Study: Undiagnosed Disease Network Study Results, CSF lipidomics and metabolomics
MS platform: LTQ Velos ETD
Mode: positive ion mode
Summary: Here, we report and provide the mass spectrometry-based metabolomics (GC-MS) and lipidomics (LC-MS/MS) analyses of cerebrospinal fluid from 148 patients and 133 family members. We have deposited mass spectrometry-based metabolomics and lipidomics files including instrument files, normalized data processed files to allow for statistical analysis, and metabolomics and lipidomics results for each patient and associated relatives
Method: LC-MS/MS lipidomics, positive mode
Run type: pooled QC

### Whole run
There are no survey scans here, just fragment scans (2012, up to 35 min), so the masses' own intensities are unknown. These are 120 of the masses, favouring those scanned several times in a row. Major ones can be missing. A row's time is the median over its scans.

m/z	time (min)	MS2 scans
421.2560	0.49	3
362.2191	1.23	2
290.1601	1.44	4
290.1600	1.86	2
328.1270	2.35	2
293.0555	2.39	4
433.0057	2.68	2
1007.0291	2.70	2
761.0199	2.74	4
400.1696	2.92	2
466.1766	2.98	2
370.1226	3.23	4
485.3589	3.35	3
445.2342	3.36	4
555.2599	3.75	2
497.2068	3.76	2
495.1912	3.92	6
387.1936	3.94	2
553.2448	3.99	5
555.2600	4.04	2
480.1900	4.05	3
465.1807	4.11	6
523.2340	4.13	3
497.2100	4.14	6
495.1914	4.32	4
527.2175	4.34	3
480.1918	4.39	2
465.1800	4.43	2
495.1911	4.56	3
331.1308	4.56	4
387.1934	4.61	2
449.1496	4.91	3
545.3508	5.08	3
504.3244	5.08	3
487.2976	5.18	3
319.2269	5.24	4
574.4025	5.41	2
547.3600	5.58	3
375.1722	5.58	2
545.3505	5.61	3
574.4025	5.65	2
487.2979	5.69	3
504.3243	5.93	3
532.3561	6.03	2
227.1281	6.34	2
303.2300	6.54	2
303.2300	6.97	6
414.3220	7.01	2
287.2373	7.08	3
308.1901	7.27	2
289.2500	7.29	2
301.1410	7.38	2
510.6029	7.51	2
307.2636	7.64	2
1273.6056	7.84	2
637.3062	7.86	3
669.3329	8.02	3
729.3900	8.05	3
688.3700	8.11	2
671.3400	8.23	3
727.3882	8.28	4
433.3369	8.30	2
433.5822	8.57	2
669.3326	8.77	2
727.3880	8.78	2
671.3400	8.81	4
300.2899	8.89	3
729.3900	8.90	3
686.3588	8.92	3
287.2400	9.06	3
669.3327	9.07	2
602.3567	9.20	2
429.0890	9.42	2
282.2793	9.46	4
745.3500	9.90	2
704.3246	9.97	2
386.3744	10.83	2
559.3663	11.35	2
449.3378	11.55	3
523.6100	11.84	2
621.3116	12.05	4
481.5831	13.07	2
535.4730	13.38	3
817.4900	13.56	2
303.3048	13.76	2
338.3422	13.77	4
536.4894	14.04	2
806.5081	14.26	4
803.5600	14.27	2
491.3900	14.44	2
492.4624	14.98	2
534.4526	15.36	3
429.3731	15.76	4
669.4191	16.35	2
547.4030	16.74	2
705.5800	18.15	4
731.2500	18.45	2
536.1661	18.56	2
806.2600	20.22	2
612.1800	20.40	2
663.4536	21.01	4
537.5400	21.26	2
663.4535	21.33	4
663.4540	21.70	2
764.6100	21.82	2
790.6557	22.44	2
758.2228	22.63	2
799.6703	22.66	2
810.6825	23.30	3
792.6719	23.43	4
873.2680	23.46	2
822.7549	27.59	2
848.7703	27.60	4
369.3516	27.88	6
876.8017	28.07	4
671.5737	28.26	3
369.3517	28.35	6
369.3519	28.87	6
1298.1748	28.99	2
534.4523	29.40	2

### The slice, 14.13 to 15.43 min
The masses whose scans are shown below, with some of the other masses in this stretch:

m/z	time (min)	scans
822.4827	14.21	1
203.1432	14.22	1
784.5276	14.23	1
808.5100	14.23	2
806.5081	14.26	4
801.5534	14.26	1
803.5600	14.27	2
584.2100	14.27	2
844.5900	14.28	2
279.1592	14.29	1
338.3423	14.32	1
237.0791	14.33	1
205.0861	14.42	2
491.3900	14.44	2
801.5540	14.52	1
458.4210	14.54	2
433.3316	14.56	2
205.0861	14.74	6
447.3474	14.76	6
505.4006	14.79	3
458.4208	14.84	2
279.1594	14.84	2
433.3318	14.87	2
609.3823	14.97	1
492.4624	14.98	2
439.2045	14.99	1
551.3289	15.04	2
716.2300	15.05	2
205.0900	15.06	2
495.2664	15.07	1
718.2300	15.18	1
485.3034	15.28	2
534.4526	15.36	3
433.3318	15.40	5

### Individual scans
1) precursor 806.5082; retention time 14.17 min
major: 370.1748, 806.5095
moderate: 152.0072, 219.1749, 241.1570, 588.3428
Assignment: Tentatively CC(C)Cc1cc(Cn2c(=O)n(Cc3cc(CC(C)C)c(O)c(C(C)(C)C)c3)c(=O)n(Cc3cc(CC(C)C)c(O)c(C(C)(C)C)c3)c2=O)cc(C(C)(C)C)c1O or a related isomer (C48H69N3O6, [M+Na]+). (p = 0.51). Likely class: Benzene and substituted derivatives.
Annotated peaks:
152.0072 = C3H3N3NaO3+
219.1749 = C15H23O+
241.1570 = C15H22NaO+
370.1748 = C18H25N3NaO4+
806.5095 = C48H69N3NaO6+ precursor

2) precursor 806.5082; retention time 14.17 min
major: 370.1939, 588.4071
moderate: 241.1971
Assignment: C48H69N3NaO6+; most likely C48H69N3O6 as [M+Na]+. No structure assigned. This scan alone may not settle the call. (p = 0.75).
Annotated peaks:
370.1939 = C26H26O2+•
588.4071 = C38H54NO4+

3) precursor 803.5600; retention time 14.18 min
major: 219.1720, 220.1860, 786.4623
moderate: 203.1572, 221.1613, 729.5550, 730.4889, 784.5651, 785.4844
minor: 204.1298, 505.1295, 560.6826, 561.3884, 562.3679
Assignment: Best ion formula, uncertain: C48H73N4O6+. What was isolated is the M+2 isotope of that ion.

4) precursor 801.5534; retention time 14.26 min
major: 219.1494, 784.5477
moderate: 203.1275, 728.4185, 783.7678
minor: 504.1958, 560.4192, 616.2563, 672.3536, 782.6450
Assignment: Elutes with scan 1, and together they fit one molecule, C48H69N3O6, as [M+Na]+ there and [M+NH4]+ here. Going by this scan only: Tentatively Irganox 3114, CC(C)(C)c1cc(Cn2c(=O)n(Cc3cc(C(C)(C)C)c(O)c(C(C)(C)C)c3)c(=O)n(Cc3cc(C(C)(C)C)c(O)c(C(C)(C)C)c3)c2=O)cc(C(C)(C)C)c1O (C48H69N3O6, [M+NH4]+). This scan alone may not settle the call. (p = 0.56).
Chance of each structure for C48H69N3O6 [M+NH4]+:
Irganox 3114, CC(C)(C)c1cc(Cn2c(=O)n(Cc3cc(C(C)(C)C)c(O)c(C(C)(C)C)c3)c(=O)n(Cc3cc(C(C)(C)C)c(O)c(C(C)(C)C)c3)c2=O)cc(C(C)(C)C)c1O 0.56
something else 0.44
Annotated peaks:
203.1275 = C10H19O4+
219.1494 = C13H19N2O+

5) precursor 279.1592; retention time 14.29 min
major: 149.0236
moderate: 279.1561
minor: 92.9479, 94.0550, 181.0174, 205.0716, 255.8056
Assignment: C16H23O4+; most likely C16H22O4 as [M+H]+. No structure assigned. (p = 0.87). Likely class: Benzene and substituted derivatives.
Annotated peaks:
149.0236 = C8H5O3+ (C8H18O lost)

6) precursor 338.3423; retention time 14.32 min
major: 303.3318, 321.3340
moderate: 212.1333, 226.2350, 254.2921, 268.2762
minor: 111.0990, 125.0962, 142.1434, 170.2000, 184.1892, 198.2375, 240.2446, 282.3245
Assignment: The ion is C22H44NO+. This scan alone may not settle the call. Some main peaks are unassigned, so the spectrum may be mixed.

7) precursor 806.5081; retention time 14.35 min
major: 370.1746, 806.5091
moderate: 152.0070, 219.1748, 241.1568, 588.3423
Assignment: Tentatively CC(C)Cc1cc(Cn2c(=O)n(Cc3cc(CC(C)C)c(O)c(C(C)(C)C)c3)c(=O)n(Cc3cc(CC(C)C)c(O)c(C(C)(C)C)c3)c2=O)cc(C(C)(C)C)c1O or a related isomer (C48H69N3O6, [M+Na]+). (p = 0.51). Likely class: Benzene and substituted derivatives.
Annotated peaks:
152.0070 = C3H3N3NaO3+
219.1748 = C15H23O+
241.1568 = C15H22NaO+
370.1746 = C18H25N3NaO4+
806.5091 = C48H69N3NaO6+ precursor

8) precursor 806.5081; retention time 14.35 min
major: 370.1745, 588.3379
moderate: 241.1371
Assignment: Best ion formula, uncertain: C48H69N3NaO6+. This scan alone may not settle the call.

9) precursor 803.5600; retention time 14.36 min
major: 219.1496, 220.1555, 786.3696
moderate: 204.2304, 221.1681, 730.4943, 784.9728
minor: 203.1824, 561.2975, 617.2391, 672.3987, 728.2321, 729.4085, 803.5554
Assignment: Best ion formula, uncertain: C48H73N4O6+. What was isolated is the M+2 isotope of that ion. (p = 0.54)

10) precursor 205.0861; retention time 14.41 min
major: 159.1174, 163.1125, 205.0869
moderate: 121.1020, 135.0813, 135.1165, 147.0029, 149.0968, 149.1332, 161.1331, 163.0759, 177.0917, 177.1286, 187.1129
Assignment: Best ion formula, uncertain: C12H13O3+. This scan alone may not settle the call.

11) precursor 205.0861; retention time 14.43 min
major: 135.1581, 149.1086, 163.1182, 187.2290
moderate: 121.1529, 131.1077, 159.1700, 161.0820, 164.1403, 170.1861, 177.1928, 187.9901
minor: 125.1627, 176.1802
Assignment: Best ion formula, uncertain: C12H13O3+. This scan alone may not settle the call. Some main peaks are unassigned, so the spectrum may be mixed.

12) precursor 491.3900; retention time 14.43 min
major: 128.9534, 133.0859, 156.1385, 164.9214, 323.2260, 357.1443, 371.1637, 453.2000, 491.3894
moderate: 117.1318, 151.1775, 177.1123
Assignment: Low-mass fragments fit 156.1385 C9H18NO+, 133.0859 C6H13O3+. Often a marker: 133.0859 (polyethylene glycol unit); isomers are possible.

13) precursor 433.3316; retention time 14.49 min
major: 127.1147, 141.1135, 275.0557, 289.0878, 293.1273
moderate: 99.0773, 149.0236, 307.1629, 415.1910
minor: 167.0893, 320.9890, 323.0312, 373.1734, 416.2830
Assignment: Best ion formula, uncertain: C27H45O4+. This scan alone may not settle the call. Some main peaks are unassigned, so the spectrum may be mixed.

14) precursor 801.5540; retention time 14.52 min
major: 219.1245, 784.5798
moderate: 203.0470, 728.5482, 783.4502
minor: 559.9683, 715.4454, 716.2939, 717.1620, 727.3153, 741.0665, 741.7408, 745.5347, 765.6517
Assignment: Tentatively Irganox 3114, CC(C)(C)c1cc(Cn2c(=O)n(Cc3cc(C(C)(C)C)c(O)c(C(C)(C)C)c3)c(=O)n(Cc3cc(C(C)(C)C)c(O)c(C(C)(C)C)c3)c2=O)cc(C(C)(C)C)c1O (C48H69N3O6, [M+NH4]+). This scan alone may not settle the call. (p = 0.56).
Chance of each structure for C48H69N3O6 [M+NH4]+:
Irganox 3114, CC(C)(C)c1cc(Cn2c(=O)n(Cc3cc(C(C)(C)C)c(O)c(C(C)(C)C)c3)c(=O)n(Cc3cc(C(C)(C)C)c(O)c(C(C)(C)C)c3)c2=O)cc(C(C)(C)C)c1O 0.56
something else 0.44
Annotated peaks:
219.1245 = C11H15N4O+

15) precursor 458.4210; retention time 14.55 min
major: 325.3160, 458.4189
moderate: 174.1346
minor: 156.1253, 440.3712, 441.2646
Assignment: The ion is C27H56NO4+. This scan alone may not settle the call.

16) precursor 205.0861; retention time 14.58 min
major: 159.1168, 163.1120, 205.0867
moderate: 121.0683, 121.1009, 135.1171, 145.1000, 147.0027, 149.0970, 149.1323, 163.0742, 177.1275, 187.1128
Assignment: Best ion formula, uncertain: C12H13O3+. This scan alone may not settle the call.

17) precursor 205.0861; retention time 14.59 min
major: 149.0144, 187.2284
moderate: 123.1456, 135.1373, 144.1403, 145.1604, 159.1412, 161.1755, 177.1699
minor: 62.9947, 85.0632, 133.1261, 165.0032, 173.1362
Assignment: Best ion formula, uncertain: C12H13O3+. This scan alone may not settle the call. Some main peaks are unassigned, so the spectrum may be mixed.

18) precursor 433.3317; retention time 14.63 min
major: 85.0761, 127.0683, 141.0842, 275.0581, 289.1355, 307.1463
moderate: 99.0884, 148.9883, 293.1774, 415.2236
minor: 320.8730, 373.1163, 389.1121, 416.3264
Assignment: Best ion formula, uncertain: C27H45O4+. This scan alone may not settle the call. Some main peaks are unassigned, so the spectrum may be mixed.

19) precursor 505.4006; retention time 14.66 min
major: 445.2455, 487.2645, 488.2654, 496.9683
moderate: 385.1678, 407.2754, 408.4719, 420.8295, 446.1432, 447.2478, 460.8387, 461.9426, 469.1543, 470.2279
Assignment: Best ion formula, uncertain: C30H53N2O4+. This scan alone may not settle the call. Some main peaks are unassigned, so the spectrum may be mixed.

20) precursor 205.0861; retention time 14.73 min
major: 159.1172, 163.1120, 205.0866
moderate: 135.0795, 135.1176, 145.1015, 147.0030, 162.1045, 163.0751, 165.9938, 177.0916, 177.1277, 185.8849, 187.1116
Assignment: Best ion formula, uncertain: C12H13O3+. This scan alone may not settle the call.

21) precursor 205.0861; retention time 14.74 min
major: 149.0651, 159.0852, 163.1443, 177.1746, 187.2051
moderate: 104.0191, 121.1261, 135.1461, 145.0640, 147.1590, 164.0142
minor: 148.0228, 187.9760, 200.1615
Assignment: Best ion formula, uncertain: C12H13O3+. Some main peaks are unassigned, so the spectrum may be mixed.

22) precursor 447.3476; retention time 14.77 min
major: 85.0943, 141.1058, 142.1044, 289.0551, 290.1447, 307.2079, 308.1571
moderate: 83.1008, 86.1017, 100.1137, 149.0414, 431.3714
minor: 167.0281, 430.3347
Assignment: Best ion formula, uncertain: C28H47O4+. This scan alone may not settle the call. Some main peaks are unassigned, so the spectrum may be mixed.

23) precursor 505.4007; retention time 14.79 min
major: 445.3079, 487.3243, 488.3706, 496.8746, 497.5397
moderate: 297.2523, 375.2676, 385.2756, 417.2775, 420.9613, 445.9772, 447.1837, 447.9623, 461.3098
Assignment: Best ion formula, uncertain: C30H53N2O4+. This scan alone may not settle the call.

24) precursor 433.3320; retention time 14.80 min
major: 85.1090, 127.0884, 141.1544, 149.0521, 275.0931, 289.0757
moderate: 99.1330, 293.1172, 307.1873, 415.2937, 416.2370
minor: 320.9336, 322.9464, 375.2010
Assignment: Best ion formula, uncertain: C27H45O4+. This scan alone may not settle the call. Some main peaks are unassigned, so the spectrum may be mixed.

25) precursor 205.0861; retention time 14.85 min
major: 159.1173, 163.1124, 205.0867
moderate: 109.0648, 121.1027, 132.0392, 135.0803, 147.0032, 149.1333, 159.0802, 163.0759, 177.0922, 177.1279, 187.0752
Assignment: Best ion formula, uncertain: C12H13O3+. This scan alone may not settle the call.

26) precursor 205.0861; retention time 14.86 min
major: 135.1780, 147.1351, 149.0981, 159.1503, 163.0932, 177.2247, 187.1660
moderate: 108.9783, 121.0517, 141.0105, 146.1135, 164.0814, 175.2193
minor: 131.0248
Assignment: Best ion formula, uncertain: C12H13O3+. This scan alone may not settle the call. Some main peaks are unassigned, so the spectrum may be mixed.

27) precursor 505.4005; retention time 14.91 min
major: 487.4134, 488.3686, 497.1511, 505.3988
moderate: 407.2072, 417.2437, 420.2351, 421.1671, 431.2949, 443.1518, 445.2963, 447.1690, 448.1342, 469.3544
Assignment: Best ion formula, uncertain: C30H53N2O4+.

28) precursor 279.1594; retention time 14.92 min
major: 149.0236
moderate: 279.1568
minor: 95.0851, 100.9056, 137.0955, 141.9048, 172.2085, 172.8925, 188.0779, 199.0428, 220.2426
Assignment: Tentatively Dibutyl phthalate, CCCCOC(=O)c1ccccc1C(=O)OCCCC or a related isomer (C16H22O4, [M+H]+). (p = 0.51). Likely class: Benzene and substituted derivatives.
Annotated peaks:
149.0236 = C8H5O3+ (C8H18O lost)
279.1568 = C16H23O4+ precursor

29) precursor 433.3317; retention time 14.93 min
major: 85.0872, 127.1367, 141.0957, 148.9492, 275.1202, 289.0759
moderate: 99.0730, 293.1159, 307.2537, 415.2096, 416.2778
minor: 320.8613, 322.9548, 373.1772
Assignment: The ion is C27H45O4+. This scan alone may not settle the call. Some main peaks are unassigned, so the spectrum may be mixed.

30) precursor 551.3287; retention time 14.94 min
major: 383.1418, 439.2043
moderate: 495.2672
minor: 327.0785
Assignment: Tentatively bis(2,4-ditert-butylphenyl) phenyl phosphate, CC(C)(C)c1ccc(OP(=O)(Oc2ccccc2)Oc2ccc(C(C)(C)C)cc2C(C)(C)C)c(C(C)(C)C)c1 (C34H47O4P, [M+H]+). (p = 0.55). Likely class: Organic phosphoric acids and derivatives.
Chance of each structure for C34H47O4P [M+H]+:
bis(2,4-ditert-butylphenyl) phenyl phosphate, CC(C)(C)c1ccc(OP(=O)(Oc2ccccc2)Oc2ccc(C(C)(C)C)cc2C(C)(C)C)c(C(C)(C)C)c1 0.55
something else 0.45
Annotated peaks:
383.1418 = C22H24O4P+ (C12H24 lost)
439.2043 = C26H32O4P+ (C8H16 lost)
495.2672 = C30H40O4P+ (C4H8 lost)

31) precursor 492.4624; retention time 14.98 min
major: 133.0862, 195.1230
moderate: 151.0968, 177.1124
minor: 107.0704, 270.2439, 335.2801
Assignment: Tentatively 2-[2-[2-(2-icosoxyethoxy)ethoxy]ethoxy]ethanol, CCCCCCCCCCCCCCCCCCCCOCCOCCOCCOCCO or a related isomer (C28H58O5, [M+NH4]+). (p = 0.51). Likely class: Organooxygen compounds.
Chance of each structure for C28H58O5 [M+NH4]+:
2-[2-[2-(2-icosoxyethoxy)ethoxy]ethoxy]ethanol, CCCCCCCCCCCCCCCCCCCCOCCOCCOCCOCCO 0.18
1-[2-[2-[2-(2-decoxyethoxy)ethoxy]ethoxy]ethoxy]decane, CCCCCCCCCCOCCOCCOCCOCCOCCCCCCCCCC 0.15
something else 0.67
Annotated peaks:
151.0968 = C6H15O4+
195.1230 = C8H19O5+

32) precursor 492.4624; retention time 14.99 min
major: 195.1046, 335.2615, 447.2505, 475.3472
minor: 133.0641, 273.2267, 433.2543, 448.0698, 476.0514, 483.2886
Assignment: Best ion formula, uncertain: C28H62NO5+. This scan alone may not settle the call. Some main peaks are unassigned, so the spectrum may be mixed.

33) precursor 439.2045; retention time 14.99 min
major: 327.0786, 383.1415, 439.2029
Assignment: C26H32O4P+; most likely C26H31O4P as [M+H]+. No structure assigned. (p = 0.78).
Annotated peaks:
327.0786 = C18H16O4P+ (C8H16 lost)
383.1415 = C22H24O4P+ (C4H8 lost)
439.2029 = C26H32O4P+ precursor

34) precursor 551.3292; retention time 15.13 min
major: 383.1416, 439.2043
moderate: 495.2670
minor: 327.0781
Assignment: Tentatively bis(2,4-ditert-butylphenyl) phenyl phosphate, CC(C)(C)c1ccc(OP(=O)(Oc2ccccc2)Oc2ccc(C(C)(C)C)cc2C(C)(C)C)c(C(C)(C)C)c1 (C34H47O4P, [M+H]+). (p = 0.55).
Chance of each structure for C34H47O4P [M+H]+:
bis(2,4-ditert-butylphenyl) phenyl phosphate, CC(C)(C)c1ccc(OP(=O)(Oc2ccccc2)Oc2ccc(C(C)(C)C)cc2C(C)(C)C)c(C(C)(C)C)c1 0.55
something else 0.45
Annotated peaks:
383.1416 = C22H24O4P+ (C12H24 lost)
439.2043 = C26H32O4P+ (C8H16 lost)
495.2670 = C30H40O4P+ (C4H8 lost)

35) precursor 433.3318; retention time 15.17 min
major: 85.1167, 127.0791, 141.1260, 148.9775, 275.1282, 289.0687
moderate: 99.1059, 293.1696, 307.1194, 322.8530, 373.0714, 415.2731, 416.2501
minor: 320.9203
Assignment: Best ion formula, uncertain: C27H45O4+. This scan alone may not settle the call. Some main peaks are unassigned, so the spectrum may be mixed.

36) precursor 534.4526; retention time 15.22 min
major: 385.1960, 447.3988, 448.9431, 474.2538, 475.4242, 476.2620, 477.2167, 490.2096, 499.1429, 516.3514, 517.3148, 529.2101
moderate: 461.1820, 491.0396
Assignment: Best ion formula, uncertain: C33H60NO4+. This scan alone may not settle the call. Some main peaks are unassigned, so the spectrum may be mixed.

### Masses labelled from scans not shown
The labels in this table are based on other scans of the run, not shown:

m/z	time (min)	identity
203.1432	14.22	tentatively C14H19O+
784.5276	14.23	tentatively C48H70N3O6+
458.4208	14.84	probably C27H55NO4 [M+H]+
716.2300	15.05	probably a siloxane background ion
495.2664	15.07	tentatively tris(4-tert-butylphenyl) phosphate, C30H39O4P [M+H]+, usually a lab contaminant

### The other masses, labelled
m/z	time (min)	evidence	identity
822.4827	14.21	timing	probably [M+K]+ of the molecule that gives 801.5534 (tentatively Irganox 3114), usually a lab contaminant
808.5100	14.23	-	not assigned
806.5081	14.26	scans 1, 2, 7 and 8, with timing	tentatively CC(C)Cc1cc(Cn2c(=O)n(Cc3cc(CC(C)C)c(O)c(C(C)(C)C)c3)c(=O)n(Cc3cc(CC(C)C)c(O)c(C(C)(C)C)c3)c2=O)cc(C(C)(C)C)c1O or an isomer, C48H69N3O6 [M+Na]+, usually a lab contaminant, though it may just be [M+Na]+ of the molecule that gives 801.5534 (tentatively Irganox 3114), usually a lab contaminant
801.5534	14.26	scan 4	tentatively Irganox 3114, C48H69N3O6 [M+NH4]+, usually a lab contaminant
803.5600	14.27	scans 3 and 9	perhaps an isotope peak of C48H73N4O6+
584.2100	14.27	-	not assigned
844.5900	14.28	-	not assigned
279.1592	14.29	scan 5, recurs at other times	probably C16H22O4 [M+H]+ (perhaps background, or a peak's tail)
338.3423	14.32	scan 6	probably C22H44NO+ (the spectrum may be mixed)
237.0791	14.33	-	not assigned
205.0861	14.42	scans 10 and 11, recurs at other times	tentatively C12H13O3+ (perhaps background, or a peak's tail)
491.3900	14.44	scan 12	not assigned
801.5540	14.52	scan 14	tentatively Irganox 3114, C48H69N3O6 [M+NH4]+, usually a lab contaminant
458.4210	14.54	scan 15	probably C27H56NO4+
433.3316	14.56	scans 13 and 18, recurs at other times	tentatively C27H45O4+ (the spectrum may be mixed) (perhaps background, or a peak's tail)
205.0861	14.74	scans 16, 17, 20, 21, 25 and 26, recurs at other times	tentatively C12H13O3+ (perhaps background, or a peak's tail)
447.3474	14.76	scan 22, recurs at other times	tentatively C28H47O4+ (the spectrum may be mixed) (perhaps background, or a peak's tail)
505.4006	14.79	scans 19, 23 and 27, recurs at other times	tentatively C30H53N2O4+ (the spectrum may be mixed) (perhaps background, or a peak's tail)
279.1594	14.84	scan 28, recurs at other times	tentatively Dibutyl phthalate or an isomer, C16H22O4 [M+H]+, usually a lab contaminant (perhaps background, or a peak's tail)
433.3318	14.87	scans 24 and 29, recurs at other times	tentatively C27H45O4+ (the spectrum may be mixed) (perhaps background, or a peak's tail)
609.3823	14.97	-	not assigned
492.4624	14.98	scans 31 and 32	tentatively 2-[2-[2-(2-icosoxyethoxy)ethoxy]ethoxy]ethanol or an isomer, C28H58O5 [M+NH4]+, usually a lab contaminant
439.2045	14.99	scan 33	probably C26H31O4P [M+H]+
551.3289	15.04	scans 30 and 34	tentatively bis(2,4-ditert-butylphenyl) phenyl phosphate, C34H47O4P [M+H]+, usually a lab contaminant
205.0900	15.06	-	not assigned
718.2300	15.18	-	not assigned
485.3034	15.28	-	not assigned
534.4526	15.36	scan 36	tentatively C33H60NO4+ (the spectrum may be mixed)
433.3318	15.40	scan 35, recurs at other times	tentatively C27H45O4+ (the spectrum may be mixed) (perhaps background, or a peak's tail)

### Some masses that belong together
- At 14.26 min, 2 masses probably come from one molecule, tentatively Irganox 3114 (C48H69N3O6), usually a lab contaminant: 801.5534 [M+NH4]+ and 822.4827 [M+K]+.